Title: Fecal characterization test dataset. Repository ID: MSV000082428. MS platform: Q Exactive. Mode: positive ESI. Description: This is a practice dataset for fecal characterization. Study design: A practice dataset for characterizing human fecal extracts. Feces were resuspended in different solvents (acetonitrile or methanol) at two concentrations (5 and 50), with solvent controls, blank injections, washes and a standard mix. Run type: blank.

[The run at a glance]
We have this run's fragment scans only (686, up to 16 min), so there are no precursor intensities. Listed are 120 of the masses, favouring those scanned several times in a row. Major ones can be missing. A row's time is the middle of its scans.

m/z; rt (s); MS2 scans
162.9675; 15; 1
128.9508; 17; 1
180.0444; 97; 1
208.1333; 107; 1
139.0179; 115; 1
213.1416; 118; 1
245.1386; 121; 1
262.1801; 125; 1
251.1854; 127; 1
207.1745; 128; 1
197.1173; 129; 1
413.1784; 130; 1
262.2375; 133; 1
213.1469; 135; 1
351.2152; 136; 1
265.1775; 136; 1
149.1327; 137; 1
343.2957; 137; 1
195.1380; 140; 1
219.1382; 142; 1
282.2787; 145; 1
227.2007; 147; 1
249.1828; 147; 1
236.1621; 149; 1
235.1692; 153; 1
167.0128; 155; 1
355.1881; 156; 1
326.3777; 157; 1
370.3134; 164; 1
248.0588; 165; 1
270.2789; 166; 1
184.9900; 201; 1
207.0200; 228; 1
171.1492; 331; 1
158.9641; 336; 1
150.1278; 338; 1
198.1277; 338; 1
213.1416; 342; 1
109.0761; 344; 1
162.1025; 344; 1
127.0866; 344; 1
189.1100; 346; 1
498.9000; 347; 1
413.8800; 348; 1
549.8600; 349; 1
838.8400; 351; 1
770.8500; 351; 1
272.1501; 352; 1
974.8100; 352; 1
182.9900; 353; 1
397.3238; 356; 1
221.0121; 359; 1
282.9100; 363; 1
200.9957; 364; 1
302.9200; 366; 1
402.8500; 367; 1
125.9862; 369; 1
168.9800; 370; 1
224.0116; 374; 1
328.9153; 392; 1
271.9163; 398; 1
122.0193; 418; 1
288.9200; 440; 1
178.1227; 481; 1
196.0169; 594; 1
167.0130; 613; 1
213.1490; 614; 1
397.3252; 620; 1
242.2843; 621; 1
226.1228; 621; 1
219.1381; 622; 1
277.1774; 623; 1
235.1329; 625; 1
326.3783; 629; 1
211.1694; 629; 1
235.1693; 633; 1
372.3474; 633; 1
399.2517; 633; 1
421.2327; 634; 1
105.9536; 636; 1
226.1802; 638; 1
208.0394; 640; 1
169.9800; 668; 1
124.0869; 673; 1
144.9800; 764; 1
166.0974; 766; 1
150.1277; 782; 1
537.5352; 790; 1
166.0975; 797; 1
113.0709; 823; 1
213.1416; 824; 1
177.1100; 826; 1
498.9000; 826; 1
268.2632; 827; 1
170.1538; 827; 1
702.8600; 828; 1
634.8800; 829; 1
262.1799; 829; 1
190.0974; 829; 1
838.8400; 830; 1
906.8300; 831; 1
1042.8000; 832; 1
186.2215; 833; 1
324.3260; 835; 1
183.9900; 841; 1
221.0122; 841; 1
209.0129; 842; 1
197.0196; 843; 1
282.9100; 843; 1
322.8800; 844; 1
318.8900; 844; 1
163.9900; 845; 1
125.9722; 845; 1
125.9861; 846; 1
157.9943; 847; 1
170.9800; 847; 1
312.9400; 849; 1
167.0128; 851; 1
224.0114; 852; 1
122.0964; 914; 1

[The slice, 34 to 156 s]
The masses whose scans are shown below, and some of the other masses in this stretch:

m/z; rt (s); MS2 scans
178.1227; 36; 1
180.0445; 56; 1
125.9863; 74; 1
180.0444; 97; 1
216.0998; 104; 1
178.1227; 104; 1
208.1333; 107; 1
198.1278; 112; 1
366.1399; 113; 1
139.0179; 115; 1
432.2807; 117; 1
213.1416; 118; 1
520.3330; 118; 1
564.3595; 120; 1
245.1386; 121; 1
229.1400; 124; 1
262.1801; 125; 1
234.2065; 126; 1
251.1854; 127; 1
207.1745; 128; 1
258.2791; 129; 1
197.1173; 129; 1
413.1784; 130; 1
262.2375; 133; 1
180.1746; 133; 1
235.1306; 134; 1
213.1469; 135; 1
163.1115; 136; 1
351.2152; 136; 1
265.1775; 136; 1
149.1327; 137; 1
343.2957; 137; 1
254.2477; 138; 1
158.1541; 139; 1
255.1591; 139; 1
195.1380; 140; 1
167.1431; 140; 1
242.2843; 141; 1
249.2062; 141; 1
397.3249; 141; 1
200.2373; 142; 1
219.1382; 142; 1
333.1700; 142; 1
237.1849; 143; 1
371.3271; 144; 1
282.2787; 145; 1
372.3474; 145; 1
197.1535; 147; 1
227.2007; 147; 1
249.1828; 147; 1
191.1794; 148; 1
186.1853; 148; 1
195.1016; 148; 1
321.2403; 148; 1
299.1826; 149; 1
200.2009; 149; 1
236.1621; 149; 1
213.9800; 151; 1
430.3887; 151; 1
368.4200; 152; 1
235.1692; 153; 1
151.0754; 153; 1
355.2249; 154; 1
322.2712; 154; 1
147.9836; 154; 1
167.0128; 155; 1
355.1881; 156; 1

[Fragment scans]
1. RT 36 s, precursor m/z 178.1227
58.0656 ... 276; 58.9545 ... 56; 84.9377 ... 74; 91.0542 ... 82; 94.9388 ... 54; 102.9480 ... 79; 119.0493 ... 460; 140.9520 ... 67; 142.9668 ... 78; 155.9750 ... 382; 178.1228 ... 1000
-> Composition C11H16NO+; not identified further.
Peak assignments:
58.0656: C3H8N+
91.0542: C7H7+ (C4H9NO lost)
119.0493: C8H7O+ (C3H9N lost)
178.1228: C11H16NO+ (precursor)
Candidates for C11H16NO [M]+, with the chance of each:
0.23 trimethyl(phenacyl)azanium, C[N+](C)(C)CC(=O)c1ccccc1
0.18 (3-formylphenyl)methyl-trimethylazanium, C[N+](C)(C)Cc1cccc(C=O)c1
0.17 (2-formylphenyl)methyl-trimethylazanium, C[N+](C)(C)Cc1ccccc1C=O
0.04 (4-formylphenyl)methyl-trimethylazanium, C[N+](C)(C)Cc1ccc(C=O)cc1
0.38 not listed

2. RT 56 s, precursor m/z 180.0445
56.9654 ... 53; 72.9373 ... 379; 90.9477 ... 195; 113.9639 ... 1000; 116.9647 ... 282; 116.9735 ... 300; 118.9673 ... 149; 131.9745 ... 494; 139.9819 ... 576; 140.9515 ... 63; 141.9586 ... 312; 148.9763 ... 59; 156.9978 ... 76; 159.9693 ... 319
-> Likely iron adduct ion: FeC5H16O3+.

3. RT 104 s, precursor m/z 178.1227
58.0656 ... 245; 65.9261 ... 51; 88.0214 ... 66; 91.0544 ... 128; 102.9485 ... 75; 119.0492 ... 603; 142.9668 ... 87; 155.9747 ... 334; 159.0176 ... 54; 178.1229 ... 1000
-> Composition C11H16NO+; not identified further.
Peak assignments:
58.0656: C3H8N+
91.0544: C7H7+ (C4H9NO lost)
119.0492: C8H7O+ (C3H9N lost)
178.1229: C11H16NO+ (precursor)
Candidates for C11H16NO [M]+, with the chance of each:
0.23 trimethyl(phenacyl)azanium, C[N+](C)(C)CC(=O)c1ccccc1
0.18 (3-formylphenyl)methyl-trimethylazanium, C[N+](C)(C)Cc1cccc(C=O)c1
0.17 (2-formylphenyl)methyl-trimethylazanium, C[N+](C)(C)Cc1ccccc1C=O
0.04 (4-formylphenyl)methyl-trimethylazanium, C[N+](C)(C)Cc1ccc(C=O)cc1
0.38 not listed

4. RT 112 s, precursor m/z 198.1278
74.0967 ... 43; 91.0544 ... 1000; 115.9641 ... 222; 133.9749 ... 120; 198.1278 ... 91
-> Composition C14H16N+; not identified further.
Peak assignments:
91.0544: C7H7+
198.1278: C14H16N+ (precursor)

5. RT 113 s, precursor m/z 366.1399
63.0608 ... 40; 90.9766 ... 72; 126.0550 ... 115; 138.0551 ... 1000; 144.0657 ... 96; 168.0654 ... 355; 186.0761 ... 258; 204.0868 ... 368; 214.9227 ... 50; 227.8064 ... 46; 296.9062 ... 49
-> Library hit: Gal.beta.1-4GlcNAc; C14H25NO11; [M+H-H2O]+; CC(=O)NC1C(O)OC(CO)C(OC2OC(CO)C(O)C(O)C2O)C1O. The spectrum does not separate it from Glycan Lacto-N-biose (CC(=O)NC1C(O)OC(CO)C(O)C1OC1OC(CO)C(O)C(O)C1O).
Peak assignments:
126.0550: C6H8NO2+
138.0551: C7H8NO2+
144.0657: C6H10NO3+
168.0654: C8H10NO3+
186.0761: C8H12NO4+
204.0868: C8H14NO5+

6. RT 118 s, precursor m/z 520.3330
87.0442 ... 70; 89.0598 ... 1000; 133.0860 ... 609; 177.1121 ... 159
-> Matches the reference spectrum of undecaethylene glycol. Formula C22H46O12, ion [M+NH4]+, structure OCCOCCOCCOCCOCCOCCOCCOCCOCCOCCOCCO. Compound class: Organic oxygen compounds / Organooxygen compounds.
Peak assignments:
87.0442: C4H7O2+
89.0598: C4H9O2+ (*CCOCCO)
133.0860: C6H13O3+ (*CCOCCOCCO)
177.1121: C8H17O4+ (*CCOCCOCCOCCO)

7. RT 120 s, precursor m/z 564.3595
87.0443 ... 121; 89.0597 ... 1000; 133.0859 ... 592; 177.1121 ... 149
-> [M+NH4]+ of C24H50O13: dodecaethylene glycol, OCCOCCOCCOCCOCCOCCOCCOCCOCCOCCOCCOCCO. Class: Organooxygen compounds.
Peak assignments:
87.0443: C4H7O2+
89.0597: C4H9O2+ (*CCOCCO)
133.0859: C6H13O3+ (*CCOCCOCCO)
177.1121: C8H17O4+ (*CCOCCOCCOCCO)
Candidates for C24H50O13 [M+NH4]+, with the chance of each:
0.96 dodecaethylene glycol, OCCOCCOCCOCCOCCOCCOCCOCCOCCOCCOCCOCCO
0.04 not listed

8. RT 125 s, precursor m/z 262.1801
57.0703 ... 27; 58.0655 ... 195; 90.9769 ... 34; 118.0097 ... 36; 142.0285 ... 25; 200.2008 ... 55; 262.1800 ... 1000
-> Ion formula probably C16H24NO2+.
Peak assignments:
57.0703: C4H9+
58.0655: C3H8N+
262.1800: C16H24NO2+ (precursor)
Candidates for C16H25NO3 [M+H-H2O]+, with the chance of each:
0.10 Axomadol, COc1cccc(C2(O)CC(O)CCC2CN(C)C)c1
0.90 not listed

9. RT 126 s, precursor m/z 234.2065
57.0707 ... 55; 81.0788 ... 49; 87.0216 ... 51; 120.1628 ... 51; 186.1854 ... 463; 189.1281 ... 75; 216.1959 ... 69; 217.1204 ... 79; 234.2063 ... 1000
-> Ion formula probably C12H28NO3+.
Peak assignments:
57.0707: C4H9+
186.1854: C11H24NO+ (CH4O2 lost)
216.1959: C12H26NO2+ (H2O lost)
234.2063: C12H28NO3+ (precursor)
Candidates, with the chance of each:
0.13 N,N-bis(2-hydroxyethyl)octan-1-amine oxide, CCCCCCCC[N+]([O-])(CCO)CCO as [M+H]+
0.05 2-hydroxylauric acid, CCCCCCCCCCC(O)C(=O)O as [M+NH4]+
0.05 hexyl-hydroxy-(4-hydroxybutyl)-(2-hydroxyethyl)azanium, CCCCCC[N+](O)(CCO)CCCCO as [M]+
0.77 not listed

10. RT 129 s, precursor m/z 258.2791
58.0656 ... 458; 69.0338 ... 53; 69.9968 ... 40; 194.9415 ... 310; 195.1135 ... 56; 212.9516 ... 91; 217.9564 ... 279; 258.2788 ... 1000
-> Ion formula probably C16H36NO+.

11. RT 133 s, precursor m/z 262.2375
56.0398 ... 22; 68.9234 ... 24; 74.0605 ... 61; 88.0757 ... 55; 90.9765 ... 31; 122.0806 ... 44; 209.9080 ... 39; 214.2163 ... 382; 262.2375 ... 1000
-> Ion formula probably C14H32NO3+.
Peak assignments:
74.0605: C3H8NO+
88.0757: C4H10NO+
122.0806: C4H12NO3+
214.2163: C13H28NO+ (CH4O2 lost)
262.2375: C14H32NO3+ (precursor)
Candidates for C14H32NO3 [M]+, with the chance of each:
0.12 CCCCCCCCCC[N+](O)(CCO)CCO (in silico)
0.88 not listed

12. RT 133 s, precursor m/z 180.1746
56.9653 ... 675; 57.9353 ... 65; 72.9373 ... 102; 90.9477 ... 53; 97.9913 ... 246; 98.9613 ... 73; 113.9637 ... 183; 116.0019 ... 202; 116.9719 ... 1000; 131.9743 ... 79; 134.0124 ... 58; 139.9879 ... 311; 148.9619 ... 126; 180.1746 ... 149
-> Ion formula probably C12H22N+. May be an in-source fragment. Much of the strong signal is not assigned to this ion.

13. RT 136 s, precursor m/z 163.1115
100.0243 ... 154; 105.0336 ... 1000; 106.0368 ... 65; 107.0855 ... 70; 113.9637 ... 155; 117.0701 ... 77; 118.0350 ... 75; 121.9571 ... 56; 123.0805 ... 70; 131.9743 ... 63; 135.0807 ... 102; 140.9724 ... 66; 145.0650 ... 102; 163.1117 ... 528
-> Composition C11H15O+; not identified further.
Peak assignments:
105.0336: C7H5O+ (C4H10 lost)
107.0855: C8H11+ (C3H4O lost)
117.0701: C9H9+ (C2H6O lost)
123.0805: C8H11O+ (C3H4 lost)
135.0807: C9H11O+ (C2H4 lost)
163.1117: C11H15O+ (precursor)

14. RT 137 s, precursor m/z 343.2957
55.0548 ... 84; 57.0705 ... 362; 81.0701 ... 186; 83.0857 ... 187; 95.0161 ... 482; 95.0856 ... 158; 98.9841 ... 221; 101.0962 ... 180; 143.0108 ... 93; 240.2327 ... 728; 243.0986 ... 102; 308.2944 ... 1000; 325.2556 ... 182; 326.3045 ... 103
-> Composition C19H39N2O3+; not identified further. Much of the strong signal is not assigned to this ion.

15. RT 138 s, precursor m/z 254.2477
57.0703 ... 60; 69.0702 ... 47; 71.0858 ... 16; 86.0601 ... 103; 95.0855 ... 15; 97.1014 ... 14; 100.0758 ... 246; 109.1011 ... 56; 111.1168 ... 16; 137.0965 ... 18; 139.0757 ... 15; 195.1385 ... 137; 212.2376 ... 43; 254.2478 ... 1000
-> C16H32NO+; most likely C16H31NO as [M+H]+. No structure assigned.
Peak assignments:
57.0703: C4H9+
69.0702: C5H9+
71.0858: C5H11+
86.0601: C4H8NO+
95.0855: C7H11+
97.1014: C7H13+
100.0758: C5H10NO+
109.1011: C8H13+
111.1168: C8H15+
137.0965: C9H13O+
212.2376: C14H30N+ (C2H2O lost)
254.2478: C16H32NO+ (precursor)

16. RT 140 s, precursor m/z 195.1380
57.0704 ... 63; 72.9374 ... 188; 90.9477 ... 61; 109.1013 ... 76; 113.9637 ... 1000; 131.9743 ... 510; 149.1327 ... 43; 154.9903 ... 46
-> Ion formula probably C12H19O2+. Much of the strong signal is not assigned to this ion.

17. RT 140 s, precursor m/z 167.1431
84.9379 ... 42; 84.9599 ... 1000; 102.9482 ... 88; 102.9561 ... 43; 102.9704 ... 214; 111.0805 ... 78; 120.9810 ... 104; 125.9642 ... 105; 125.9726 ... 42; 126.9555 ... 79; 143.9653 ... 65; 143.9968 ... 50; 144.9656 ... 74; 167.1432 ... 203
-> Reads as inorganic or metal-containing ion.

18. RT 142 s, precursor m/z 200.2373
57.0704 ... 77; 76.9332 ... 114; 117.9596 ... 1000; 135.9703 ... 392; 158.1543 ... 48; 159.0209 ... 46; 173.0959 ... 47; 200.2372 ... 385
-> Ion formula probably C13H30N+. Much of the strong signal is not assigned to this ion.

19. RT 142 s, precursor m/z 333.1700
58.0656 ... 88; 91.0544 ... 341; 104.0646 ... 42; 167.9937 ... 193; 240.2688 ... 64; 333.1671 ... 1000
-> No annotation.

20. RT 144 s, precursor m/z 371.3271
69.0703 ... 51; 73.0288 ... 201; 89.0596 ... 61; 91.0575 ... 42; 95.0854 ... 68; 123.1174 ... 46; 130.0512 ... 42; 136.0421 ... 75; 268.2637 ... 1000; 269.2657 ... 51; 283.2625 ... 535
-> Ion formula probably C21H43N2O3+.
Peak assignments:
69.0703: C5H9+
73.0288: C3H5O2+
95.0854: C7H11+
123.1174: C9H15+
268.2637: C17H34NO+
283.2625: C18H35O2+ (C3H8N2O lost)

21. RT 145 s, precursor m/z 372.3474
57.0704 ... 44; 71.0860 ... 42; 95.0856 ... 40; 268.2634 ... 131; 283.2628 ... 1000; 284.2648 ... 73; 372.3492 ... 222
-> Tentatively 2-hexadecanoyloxyethyl-(2-hydroxyethyl)-dimethylazanium, CCCCCCCCCCCCCCCC(=O)OCC[N+](C)(C)CCO or a related isomer (C22H46NO3, [M]+).
Peak assignments:
57.0704: C4H9+
71.0860: C5H11+
95.0856: C7H11+
268.2634: C17H34NO+
283.2628: C18H35O2+ (C4H11NO lost)
372.3492: C22H46NO3+ (precursor)
Candidates for C22H46NO3 [M]+, with the chance of each:
0.46 2-hexadecanoyloxyethyl-(2-hydroxyethyl)-dimethylazanium, CCCCCCCCCCCCCCCC(=O)OCC[N+](C)(C)CCO
0.54 not listed

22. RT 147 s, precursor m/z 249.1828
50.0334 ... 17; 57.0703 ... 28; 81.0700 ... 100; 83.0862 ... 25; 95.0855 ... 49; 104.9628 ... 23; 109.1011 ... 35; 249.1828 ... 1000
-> C14H26NaO2+; most likely C14H26O2 as [M+Na]+. No structure assigned. This ion alone may not settle the call.
Peak assignments:
57.0703: C4H9+
81.0700: C6H9+
83.0862: C6H11+
95.0855: C7H11+
109.1011: C8H13+
249.1828: C14H26NaO2+ (precursor)

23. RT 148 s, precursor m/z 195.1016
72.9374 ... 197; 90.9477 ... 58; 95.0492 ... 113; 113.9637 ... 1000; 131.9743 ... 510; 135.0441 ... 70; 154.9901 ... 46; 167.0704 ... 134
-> C11H15O3+; most likely C11H14O3 as [M+H]+. No structure assigned. Much of the strong signal is not assigned to this ion.

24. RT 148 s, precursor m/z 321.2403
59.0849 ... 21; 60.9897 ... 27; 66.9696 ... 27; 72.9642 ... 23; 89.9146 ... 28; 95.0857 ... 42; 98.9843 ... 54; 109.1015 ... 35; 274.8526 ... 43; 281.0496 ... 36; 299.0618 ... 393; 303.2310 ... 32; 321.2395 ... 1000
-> Reads as siloxane background ion.

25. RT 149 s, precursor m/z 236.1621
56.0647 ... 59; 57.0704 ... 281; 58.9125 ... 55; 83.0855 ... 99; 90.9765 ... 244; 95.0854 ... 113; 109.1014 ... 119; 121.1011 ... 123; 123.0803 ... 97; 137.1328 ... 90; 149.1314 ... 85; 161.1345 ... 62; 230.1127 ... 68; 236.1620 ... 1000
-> No annotation.

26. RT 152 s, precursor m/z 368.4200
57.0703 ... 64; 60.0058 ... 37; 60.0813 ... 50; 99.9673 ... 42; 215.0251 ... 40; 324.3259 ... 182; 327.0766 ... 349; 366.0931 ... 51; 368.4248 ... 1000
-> No confident match or formula.

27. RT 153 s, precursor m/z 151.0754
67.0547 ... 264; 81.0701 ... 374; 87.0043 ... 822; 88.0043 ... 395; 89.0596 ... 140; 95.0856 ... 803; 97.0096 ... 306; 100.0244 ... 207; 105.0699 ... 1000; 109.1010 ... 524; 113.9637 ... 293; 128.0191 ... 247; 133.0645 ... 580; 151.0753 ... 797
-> C9H11O2+; most likely C9H10O2 as [M+H]+. No structure assigned.

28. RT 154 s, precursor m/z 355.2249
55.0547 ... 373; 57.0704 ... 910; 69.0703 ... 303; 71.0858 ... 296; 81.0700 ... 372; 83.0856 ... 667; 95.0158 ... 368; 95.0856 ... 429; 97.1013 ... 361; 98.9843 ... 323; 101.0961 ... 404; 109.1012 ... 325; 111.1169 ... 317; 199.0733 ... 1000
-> C16H36O6P+; most likely C16H35O6P as [M+H]+. No structure assigned.
Peak assignments:
55.0547: C4H7+
57.0704: C4H9+
69.0703: C5H9+
71.0858: C5H11+
81.0700: C6H9+
83.0856: C6H11+
95.0856: C7H11+
97.1013: C7H13+
98.9843: H4O4P+
101.0961: C6H13O+
109.1012: C8H13+
111.1169: C8H15+
199.0733: C6H16O5P+
Candidates for C16H35O6P [M+H]+, with the chance of each:
0.21 CCCCOCCOP(=O)(OCCCC)OCCOCCCC (in silico)
0.79 not listed

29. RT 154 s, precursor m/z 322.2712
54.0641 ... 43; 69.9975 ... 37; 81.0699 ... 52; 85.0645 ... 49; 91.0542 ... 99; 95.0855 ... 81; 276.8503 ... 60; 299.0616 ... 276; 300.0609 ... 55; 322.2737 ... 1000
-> No annotation.

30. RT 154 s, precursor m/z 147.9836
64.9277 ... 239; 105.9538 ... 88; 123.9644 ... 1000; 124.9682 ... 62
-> Reads as inorganic or metal-containing ion.

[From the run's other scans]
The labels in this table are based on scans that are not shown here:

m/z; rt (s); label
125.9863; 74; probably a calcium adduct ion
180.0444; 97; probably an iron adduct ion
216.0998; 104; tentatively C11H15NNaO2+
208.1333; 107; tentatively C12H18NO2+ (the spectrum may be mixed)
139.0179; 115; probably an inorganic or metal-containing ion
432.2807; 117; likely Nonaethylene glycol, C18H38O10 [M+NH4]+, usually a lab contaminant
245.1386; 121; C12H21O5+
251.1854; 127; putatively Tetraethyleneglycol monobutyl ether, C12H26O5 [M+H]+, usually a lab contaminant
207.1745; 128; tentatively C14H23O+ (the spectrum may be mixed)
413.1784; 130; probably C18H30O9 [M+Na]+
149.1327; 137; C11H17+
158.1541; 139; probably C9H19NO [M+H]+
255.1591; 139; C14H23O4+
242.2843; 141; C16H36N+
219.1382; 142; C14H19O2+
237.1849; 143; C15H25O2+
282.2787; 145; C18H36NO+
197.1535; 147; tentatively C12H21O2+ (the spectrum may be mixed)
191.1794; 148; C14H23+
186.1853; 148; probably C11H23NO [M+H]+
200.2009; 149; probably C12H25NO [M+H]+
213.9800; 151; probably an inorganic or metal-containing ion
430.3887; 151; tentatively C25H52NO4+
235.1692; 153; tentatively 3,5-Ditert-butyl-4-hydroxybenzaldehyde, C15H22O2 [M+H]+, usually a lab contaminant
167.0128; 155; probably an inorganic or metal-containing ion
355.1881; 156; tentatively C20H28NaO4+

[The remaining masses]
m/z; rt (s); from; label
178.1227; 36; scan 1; C11H16NO+
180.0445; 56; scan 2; probably an iron adduct ion
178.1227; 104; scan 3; C11H16NO+
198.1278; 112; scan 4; C14H16N+
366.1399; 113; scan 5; putatively Gal.beta.1-4GlcNAc or an isomer, C14H25NO11 [M+H-H2O]+
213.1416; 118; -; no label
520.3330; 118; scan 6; putatively undecaethylene glycol, C22H46O12 [M+NH4]+, usually a lab contaminant
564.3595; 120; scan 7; dodecaethylene glycol, C24H50O13 [M+NH4]+, usually a lab contaminant
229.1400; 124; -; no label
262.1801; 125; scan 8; tentatively C16H24NO2+
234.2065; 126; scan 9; tentatively C12H28NO3+
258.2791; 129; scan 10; tentatively C16H36NO+
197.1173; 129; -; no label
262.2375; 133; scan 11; tentatively C14H32NO3+
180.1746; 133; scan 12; tentatively C12H22N+ (the spectrum may be mixed)
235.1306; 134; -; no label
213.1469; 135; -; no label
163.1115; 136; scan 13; C11H15O+
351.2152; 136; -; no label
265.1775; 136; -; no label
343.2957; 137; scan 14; probably C19H39N2O3+ (the spectrum may be mixed)
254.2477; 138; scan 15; probably C16H31NO [M+H]+
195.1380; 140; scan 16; tentatively C12H19O2+ (the spectrum may be mixed)
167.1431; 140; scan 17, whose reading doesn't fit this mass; no label
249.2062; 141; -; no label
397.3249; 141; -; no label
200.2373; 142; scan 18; tentatively C13H30N+ (the spectrum may be mixed)
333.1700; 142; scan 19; no label
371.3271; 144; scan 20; tentatively C21H43N2O3+
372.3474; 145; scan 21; tentatively 2-hexadecanoyloxyethyl-(2-hydroxyethyl)-dimethylazanium or an isomer, C22H46NO3 [M]+
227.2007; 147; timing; probably [M+H]+ of the molecule that gives 249.1828 (C14H26O2)
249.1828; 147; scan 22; probably C14H26O2 [M+Na]+
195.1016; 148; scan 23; probably C11H14O3 [M+H]+ (the spectrum may be mixed)
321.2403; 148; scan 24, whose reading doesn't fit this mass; no label
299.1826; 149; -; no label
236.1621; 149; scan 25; no label
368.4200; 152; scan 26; no label
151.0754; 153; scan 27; probably C9H10O2 [M+H]+
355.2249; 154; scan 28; probably C16H35O6P [M+H]+
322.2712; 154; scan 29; no label
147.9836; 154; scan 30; probably an inorganic or metal-containing ion

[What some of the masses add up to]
- At 147 s, 2 masses probably come from one molecule, C14H26O2: 249.1828 [M+Na]+ and 227.2007 [M+H]+.